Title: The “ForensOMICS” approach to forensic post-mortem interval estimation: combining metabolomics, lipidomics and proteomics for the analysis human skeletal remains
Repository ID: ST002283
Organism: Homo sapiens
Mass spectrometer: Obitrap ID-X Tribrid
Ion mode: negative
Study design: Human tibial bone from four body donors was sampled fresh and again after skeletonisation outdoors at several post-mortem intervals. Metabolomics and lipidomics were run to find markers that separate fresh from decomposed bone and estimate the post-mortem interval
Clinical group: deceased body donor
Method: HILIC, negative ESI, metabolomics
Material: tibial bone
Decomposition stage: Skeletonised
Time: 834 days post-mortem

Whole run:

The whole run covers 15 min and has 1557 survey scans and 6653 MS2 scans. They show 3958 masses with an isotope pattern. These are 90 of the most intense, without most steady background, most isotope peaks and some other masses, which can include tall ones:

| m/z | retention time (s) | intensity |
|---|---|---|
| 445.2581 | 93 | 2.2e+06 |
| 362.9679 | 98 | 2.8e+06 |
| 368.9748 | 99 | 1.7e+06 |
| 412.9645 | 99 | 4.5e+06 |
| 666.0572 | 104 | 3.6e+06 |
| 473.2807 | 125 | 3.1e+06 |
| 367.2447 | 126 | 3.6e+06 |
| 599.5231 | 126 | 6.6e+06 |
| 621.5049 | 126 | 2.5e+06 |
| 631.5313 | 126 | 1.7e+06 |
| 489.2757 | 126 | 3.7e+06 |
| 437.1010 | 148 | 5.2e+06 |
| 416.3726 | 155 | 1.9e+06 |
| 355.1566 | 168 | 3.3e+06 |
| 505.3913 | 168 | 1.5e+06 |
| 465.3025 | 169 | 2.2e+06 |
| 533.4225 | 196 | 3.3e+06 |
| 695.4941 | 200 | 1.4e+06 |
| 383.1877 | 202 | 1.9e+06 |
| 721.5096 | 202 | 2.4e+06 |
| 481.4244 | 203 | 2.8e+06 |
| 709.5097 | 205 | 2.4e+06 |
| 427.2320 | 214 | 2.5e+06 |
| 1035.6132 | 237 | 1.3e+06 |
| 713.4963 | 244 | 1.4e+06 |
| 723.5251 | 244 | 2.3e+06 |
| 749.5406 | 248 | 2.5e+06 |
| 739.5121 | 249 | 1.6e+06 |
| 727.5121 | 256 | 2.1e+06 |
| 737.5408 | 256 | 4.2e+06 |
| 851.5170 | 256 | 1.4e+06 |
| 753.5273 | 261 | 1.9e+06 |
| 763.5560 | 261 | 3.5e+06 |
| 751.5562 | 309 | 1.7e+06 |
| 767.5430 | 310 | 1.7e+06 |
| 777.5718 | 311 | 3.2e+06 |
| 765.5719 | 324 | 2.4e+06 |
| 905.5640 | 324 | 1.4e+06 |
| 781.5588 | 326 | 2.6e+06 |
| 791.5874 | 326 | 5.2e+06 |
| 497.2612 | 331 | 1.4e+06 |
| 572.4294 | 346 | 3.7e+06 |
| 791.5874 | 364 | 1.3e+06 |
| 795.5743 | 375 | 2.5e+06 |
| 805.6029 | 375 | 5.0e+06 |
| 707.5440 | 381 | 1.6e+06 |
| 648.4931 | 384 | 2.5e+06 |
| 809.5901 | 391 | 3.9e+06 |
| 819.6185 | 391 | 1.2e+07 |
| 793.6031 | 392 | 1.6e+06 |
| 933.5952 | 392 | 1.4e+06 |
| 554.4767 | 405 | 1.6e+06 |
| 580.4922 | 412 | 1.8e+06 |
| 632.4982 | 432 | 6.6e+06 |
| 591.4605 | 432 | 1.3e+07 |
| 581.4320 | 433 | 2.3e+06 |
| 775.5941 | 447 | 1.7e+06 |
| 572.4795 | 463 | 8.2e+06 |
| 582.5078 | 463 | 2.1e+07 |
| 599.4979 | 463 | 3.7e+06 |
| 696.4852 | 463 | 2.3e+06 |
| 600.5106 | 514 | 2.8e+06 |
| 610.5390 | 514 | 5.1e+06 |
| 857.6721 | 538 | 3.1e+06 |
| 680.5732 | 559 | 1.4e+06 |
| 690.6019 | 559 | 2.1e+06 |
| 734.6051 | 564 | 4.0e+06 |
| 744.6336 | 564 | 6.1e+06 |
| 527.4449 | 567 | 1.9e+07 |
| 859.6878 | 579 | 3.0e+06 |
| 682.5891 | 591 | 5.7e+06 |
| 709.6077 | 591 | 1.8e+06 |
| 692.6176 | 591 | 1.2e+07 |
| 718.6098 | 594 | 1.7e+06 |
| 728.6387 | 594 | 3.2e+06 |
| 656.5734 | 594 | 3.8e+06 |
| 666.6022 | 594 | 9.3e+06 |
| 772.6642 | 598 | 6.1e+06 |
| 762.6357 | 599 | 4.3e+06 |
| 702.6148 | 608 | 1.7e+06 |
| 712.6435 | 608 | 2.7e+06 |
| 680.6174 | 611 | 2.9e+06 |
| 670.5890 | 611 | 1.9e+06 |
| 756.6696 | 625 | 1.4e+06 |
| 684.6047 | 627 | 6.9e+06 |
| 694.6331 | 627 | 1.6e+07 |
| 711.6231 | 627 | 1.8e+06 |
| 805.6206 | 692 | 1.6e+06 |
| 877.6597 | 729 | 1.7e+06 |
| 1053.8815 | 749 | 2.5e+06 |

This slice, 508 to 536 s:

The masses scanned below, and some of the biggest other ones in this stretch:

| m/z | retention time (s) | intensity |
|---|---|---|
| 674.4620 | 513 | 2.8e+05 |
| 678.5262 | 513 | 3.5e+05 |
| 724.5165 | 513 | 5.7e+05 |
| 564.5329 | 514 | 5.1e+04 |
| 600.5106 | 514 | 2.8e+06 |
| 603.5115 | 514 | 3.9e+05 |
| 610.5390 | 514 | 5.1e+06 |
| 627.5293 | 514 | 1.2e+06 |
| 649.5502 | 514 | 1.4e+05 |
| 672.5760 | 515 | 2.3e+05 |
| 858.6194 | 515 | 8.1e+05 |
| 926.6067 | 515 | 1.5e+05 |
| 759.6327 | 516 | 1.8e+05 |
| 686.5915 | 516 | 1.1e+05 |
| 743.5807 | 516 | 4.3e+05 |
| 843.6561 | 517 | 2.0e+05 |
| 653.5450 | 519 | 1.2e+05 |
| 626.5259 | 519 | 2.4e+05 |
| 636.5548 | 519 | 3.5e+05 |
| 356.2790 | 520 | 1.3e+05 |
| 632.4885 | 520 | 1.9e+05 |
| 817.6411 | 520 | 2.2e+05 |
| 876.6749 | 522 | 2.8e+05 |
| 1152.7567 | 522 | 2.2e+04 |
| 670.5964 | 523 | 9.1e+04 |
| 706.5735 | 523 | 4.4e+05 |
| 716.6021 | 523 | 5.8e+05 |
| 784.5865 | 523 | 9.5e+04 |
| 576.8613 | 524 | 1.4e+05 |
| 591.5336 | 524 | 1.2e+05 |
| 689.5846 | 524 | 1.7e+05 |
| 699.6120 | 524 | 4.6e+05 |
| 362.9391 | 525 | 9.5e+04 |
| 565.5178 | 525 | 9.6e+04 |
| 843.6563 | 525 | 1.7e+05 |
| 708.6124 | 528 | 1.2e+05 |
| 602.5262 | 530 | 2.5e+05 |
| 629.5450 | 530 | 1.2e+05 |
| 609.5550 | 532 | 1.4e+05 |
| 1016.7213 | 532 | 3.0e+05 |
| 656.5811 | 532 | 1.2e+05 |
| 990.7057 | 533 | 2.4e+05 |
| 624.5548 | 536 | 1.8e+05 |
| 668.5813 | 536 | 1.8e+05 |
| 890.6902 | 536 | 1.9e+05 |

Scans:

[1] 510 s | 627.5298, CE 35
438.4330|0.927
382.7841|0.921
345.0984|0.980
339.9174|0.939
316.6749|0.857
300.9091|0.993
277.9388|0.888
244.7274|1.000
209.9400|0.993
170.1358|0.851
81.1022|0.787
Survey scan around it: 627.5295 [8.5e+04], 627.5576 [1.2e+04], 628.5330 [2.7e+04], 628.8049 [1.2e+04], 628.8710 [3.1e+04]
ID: Likely inorganic or metal-containing ion. Confidence 0.65.

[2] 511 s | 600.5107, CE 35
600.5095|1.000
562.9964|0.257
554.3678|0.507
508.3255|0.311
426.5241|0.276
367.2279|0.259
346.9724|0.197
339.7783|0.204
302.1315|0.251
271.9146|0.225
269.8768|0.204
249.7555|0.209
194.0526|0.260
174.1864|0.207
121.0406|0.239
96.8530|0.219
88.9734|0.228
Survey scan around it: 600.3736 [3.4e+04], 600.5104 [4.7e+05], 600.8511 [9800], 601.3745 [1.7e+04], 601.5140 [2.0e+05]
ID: Best ion formula, uncertain: C36H71ClNO3-. This ion alone may not settle the call. Much of the strong signal is not assigned to this ion.

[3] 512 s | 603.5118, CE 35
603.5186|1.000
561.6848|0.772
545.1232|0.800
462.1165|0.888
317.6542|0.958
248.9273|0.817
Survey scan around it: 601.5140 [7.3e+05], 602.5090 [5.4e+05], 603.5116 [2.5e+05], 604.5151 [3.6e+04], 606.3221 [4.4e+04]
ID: Likely inorganic or metal-containing ion. Confidence 0.65.

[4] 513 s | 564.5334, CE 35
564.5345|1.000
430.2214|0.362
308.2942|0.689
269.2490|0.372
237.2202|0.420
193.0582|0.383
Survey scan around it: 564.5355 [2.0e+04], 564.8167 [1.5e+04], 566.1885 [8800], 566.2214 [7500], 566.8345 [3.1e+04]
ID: Elutes with scan 2, and together they fit one molecule, C36H71NO3, as [M+Cl]- there and [M-H]- here. Probably Cer 36:1;O2, C36H71NO3, as [M-H]-. Confidence 0.72.
Assigned peaks: 564.5345 C36H70NO3- precursor; 308.2942 C20H38NO-; 269.2490 C17H33O2-; 237.2202 C16H29O-

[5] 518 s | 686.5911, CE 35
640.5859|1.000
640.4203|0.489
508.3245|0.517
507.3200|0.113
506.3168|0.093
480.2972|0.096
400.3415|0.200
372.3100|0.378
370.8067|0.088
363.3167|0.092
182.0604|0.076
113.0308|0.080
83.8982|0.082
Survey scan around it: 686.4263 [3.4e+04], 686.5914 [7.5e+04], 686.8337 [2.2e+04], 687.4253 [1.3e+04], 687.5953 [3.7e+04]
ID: The ion is C40H80NO7-. Confidence 0.96. Class: Sphingolipids.
Assigned peaks: 640.5859 C39H78NO5- (CH2O2 lost); 400.3415 C23H46NO4-; 372.3100 C21H42NO4-

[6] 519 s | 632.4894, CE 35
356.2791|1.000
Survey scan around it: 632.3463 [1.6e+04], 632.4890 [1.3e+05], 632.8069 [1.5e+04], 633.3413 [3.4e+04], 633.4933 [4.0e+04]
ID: Ranked ion formulas (unconfirmed): C38H66NO6-, score 0.68.

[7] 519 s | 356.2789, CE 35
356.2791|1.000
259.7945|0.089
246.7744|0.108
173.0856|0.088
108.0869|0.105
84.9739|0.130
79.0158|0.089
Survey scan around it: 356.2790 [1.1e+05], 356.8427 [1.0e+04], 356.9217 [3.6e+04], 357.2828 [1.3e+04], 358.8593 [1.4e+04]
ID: Best ion formula, uncertain: C20H38NO4-. Possibly formed in the source.

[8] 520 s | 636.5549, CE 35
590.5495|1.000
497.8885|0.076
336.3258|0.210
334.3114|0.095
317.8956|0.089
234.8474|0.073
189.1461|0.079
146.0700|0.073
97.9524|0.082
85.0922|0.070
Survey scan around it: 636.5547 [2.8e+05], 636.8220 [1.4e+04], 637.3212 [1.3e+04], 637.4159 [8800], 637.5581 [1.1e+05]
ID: The ion is C39H74NO5-. Confidence 0.98. Class: Fatty Acyls. A better scan would help confirm this.
Assigned peaks: 590.5495 C38H72NO3- (CH2O2 lost); 336.3258 C22H42NO-; 334.3114 C22H40NO-

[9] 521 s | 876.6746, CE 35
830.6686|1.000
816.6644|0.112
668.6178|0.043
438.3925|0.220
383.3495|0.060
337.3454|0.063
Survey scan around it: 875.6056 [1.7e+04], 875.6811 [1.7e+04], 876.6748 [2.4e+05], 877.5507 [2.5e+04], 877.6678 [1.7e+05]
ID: The ion is C48H94NO12-. Confidence 0.99.
Assigned peaks: 830.6686 C47H92NO10- (CH2O2 lost); 668.6178 C41H82NO5-; 438.3925 C27H52NO3-; 383.3495 C24H47O3-; 337.3454 C23H45O-

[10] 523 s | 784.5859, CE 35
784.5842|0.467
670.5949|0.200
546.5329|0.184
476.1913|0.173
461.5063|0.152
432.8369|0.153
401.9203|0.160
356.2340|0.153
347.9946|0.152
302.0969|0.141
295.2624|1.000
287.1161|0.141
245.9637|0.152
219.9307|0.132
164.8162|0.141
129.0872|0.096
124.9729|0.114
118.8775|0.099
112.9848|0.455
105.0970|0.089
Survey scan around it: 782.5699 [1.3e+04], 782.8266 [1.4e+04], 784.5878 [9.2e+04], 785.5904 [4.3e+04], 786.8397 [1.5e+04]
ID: Best ion formula, uncertain: C44H83NO8P-. A better scan would help confirm this.

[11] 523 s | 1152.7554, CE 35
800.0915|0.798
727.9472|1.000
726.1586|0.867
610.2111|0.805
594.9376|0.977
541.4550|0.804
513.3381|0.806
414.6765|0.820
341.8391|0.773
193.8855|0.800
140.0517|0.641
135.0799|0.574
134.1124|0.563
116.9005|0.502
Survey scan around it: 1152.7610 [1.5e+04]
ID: The ion is C59H110NO20-. A better scan would help confirm this. Much of the strong signal is not assigned to this ion.

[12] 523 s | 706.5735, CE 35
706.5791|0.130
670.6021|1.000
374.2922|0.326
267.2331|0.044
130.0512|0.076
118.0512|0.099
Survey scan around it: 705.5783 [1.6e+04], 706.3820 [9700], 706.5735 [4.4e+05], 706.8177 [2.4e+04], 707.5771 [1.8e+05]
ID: Tentatively the lipid Cer 40:0;O5 (C40H81NO6, [M+Cl]-). This ion alone may not settle the call. Confidence 0.60.
Assigned peaks: 706.5791 C40H81ClNO6- precursor; 670.6021 C40H80NO6- (HCl lost); 374.2922 C20H40NO5-; 267.2331 C17H31O2-; 130.0512 C5H8NO3-; 118.0512 C4H8NO3-

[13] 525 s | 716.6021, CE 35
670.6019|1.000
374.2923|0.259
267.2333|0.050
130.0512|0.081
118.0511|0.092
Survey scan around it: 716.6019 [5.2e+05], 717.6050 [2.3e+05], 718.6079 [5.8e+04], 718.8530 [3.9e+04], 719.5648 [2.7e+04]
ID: Elutes with scan 12, and together they fit one molecule, C40H81NO6, as [M+Cl]- there and [M+HCOO]- here. The ion is then C41H82NO8-.
Assigned peaks: 670.6019 C40H80NO6- (CH2O2 lost); 374.2923 C20H40NO5-; 267.2333 C17H31O2-; 130.0512 C5H8NO3-; 118.0511 C4H8NO3-

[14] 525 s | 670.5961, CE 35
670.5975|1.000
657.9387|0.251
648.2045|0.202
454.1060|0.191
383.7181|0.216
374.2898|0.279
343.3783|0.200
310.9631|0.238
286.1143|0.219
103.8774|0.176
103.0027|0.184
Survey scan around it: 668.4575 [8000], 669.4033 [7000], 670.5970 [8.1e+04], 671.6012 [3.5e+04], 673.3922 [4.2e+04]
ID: Comes out with scan 12, and together they fit one molecule, C40H81NO6, as [M+Cl]- there and [M-H]- here. So this ion is probably C40H80NO6-.

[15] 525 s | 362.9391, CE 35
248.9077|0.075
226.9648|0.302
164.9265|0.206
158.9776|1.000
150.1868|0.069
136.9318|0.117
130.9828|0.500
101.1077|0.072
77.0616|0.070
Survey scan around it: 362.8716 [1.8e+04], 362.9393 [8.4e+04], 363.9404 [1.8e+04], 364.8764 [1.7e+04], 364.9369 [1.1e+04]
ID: Likely inorganic or metal-containing ion. Confidence 0.80.

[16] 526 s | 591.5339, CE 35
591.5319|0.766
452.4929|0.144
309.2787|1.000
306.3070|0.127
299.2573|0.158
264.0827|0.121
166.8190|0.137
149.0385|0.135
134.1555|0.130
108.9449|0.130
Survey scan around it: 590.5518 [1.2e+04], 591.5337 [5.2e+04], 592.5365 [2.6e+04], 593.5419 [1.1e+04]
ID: C38H71O4-; most likely C38H72O4 as [M-H]-. No structure assigned. Confidence 0.72.
Ranked candidates for C38H72O4 [M-H]-: 9-[(Z)-icos-11-enoyl]oxyoctadecanoic acid, CCCCCCCCC=CCCCCCCCCCC(=O)OC(CCCCCCCCC)CCCCCCCC(=O)O 0.13; 2-[(Z)-icos-11-enoyl]oxyoctadecanoic acid, CCCCCCCCC=CCCCCCCCCCC(=O)OC(CCCCCCCCCCCCCCCC)C(=O)O 0.08; 12-[(Z)-icos-11-enoyl]oxyoctadecanoic acid, CCCCCCCCC=CCCCCCCCCCC(=O)OC(CCCCCC)CCCCCCCCCCC(=O)O 0.07; 13-[(Z)-icos-11-enoyl]oxyoctadecanoic acid, CCCCCCCCC=CCCCCCCCCCC(=O)OC(CCCCC)CCCCCCCCCCCC(=O)O 0.07; 10-[(Z)-icos-11-enoyl]oxyoctadecanoic acid, CCCCCCCCC=CCCCCCCCCCC(=O)OC(CCCCCCCC)CCCCCCCCC(=O)O 0.07; not listed 0.58
Assigned peaks: 591.5319 C38H71O4- precursor; 309.2787 C20H37O2-; 299.2573 C18H35O3-

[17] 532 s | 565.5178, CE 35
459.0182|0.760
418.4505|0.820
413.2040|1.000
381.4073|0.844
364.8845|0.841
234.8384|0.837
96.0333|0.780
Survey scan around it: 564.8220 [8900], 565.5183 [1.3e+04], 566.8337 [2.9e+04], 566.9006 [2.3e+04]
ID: Best ion formula, uncertain: C36H69O4-. A better scan would help confirm this. Much of the strong signal is not assigned to this ion.

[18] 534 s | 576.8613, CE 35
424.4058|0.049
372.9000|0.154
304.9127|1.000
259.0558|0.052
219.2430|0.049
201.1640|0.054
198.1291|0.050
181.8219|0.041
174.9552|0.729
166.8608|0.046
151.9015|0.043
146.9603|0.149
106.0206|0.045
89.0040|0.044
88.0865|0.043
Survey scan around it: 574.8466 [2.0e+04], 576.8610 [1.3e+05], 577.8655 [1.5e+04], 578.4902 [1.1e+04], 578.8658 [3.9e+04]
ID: Likely inorganic or metal-containing ion. Confidence 0.80.

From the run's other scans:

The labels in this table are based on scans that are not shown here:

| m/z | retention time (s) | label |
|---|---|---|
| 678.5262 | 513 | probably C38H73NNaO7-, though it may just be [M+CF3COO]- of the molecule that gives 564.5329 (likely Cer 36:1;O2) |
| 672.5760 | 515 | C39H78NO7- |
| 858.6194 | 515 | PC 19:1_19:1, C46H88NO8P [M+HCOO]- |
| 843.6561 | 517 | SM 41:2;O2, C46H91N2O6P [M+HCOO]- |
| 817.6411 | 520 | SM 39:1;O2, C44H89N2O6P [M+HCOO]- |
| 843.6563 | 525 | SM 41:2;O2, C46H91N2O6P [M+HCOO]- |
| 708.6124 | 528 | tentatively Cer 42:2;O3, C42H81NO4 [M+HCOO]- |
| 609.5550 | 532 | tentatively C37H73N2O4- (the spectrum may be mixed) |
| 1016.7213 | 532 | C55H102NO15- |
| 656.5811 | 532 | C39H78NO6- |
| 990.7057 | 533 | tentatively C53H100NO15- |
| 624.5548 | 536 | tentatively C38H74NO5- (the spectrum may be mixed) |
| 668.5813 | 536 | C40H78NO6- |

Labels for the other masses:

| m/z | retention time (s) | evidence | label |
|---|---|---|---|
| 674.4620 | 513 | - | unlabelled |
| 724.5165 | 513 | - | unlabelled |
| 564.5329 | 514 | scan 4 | likely Cer 36:1;O2, C36H71NO3 [M-H]- |
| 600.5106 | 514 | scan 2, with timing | probably [M+Cl]- of the molecule that gives 564.5329 (likely Cer 36:1;O2) |
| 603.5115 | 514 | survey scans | probably an isotope peak of 600.5106 |
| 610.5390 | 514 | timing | probably [M+HCOO]- of the molecule that gives 564.5329 (likely Cer 36:1;O2) |
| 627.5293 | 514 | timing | probably [M+NO3]- of the molecule that gives 564.5329 (likely Cer 36:1;O2) |
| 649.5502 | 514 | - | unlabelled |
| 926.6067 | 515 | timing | probably [M+HCOO+HCOONa]- of the molecule that gives 858.6194 (PC 19:1_19:1) |
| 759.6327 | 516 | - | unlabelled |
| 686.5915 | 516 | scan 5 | C40H80NO7- |
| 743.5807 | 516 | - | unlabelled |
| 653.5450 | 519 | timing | probably [M+NO3]- of the molecule that gives 636.5548 (C38H73NO3) |
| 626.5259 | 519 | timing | probably [M+Cl]- of the molecule that gives 636.5548 (C38H73NO3) |
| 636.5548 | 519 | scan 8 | probably C39H74NO5-, which with 626.5259 and 653.5450 fits [M+HCOO]- of C38H73NO3 |
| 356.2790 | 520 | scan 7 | tentatively C20H38NO4- |
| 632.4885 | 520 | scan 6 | unlabelled |
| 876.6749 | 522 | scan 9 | C48H94NO12- |
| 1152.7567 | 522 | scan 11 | probably C59H110NO20- (the spectrum may be mixed) |
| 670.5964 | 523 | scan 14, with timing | probably [M-H]- of the molecule that gives 706.5735 (tentatively Cer 40:0;O5) |
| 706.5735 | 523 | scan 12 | tentatively Cer 40:0;O5, C40H81NO6 [M+Cl]- |
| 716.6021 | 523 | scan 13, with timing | probably [M+HCOO]- of the molecule that gives 706.5735 (tentatively Cer 40:0;O5) |
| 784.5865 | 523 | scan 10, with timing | tentatively C44H83NO8P-, though it may just be [M+CF3COO]- of the molecule that gives 706.5735 (tentatively Cer 40:0;O5) |
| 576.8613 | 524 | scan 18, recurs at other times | probably an inorganic or metal-containing ion (perhaps background, or a peak's tail) |
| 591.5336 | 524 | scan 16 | probably C38H72O4 [M-H]- |
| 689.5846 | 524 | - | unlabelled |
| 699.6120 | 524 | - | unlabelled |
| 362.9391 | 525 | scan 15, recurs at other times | probably an inorganic or metal-containing ion (perhaps background, or a peak's tail) |
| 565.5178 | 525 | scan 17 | tentatively C36H69O4- (the spectrum may be mixed) |
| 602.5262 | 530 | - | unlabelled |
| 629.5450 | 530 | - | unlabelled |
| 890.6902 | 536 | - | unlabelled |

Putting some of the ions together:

- At 514 s, 4 masses probably come from one molecule, likely Cer 36:1;O2 (C36H71NO3): 564.5329 [M-H]-, 610.5390 [M+HCOO]-, 600.5106 [M+Cl]- and 627.5293 [M+NO3]-.
- At 515 s, 2 masses probably come from one molecule, PC 19:1_19:1 (C46H88NO8P): 858.6194 [M+HCOO]- and 926.6067 [M+HCOO+HCOONa]-.
- At 519 s, 3 masses probably come from one molecule, C38H73NO3: 636.5548 [M+HCOO]-, 626.5259 [M+Cl]- and 653.5450 [M+NO3]-.
- At 523 s, 3 masses probably come from one molecule, tentatively Cer 40:0;O5 (C40H81NO6): 706.5735 [M+Cl]-, 670.5964 [M-H]- and 716.6021 [M+HCOO]-.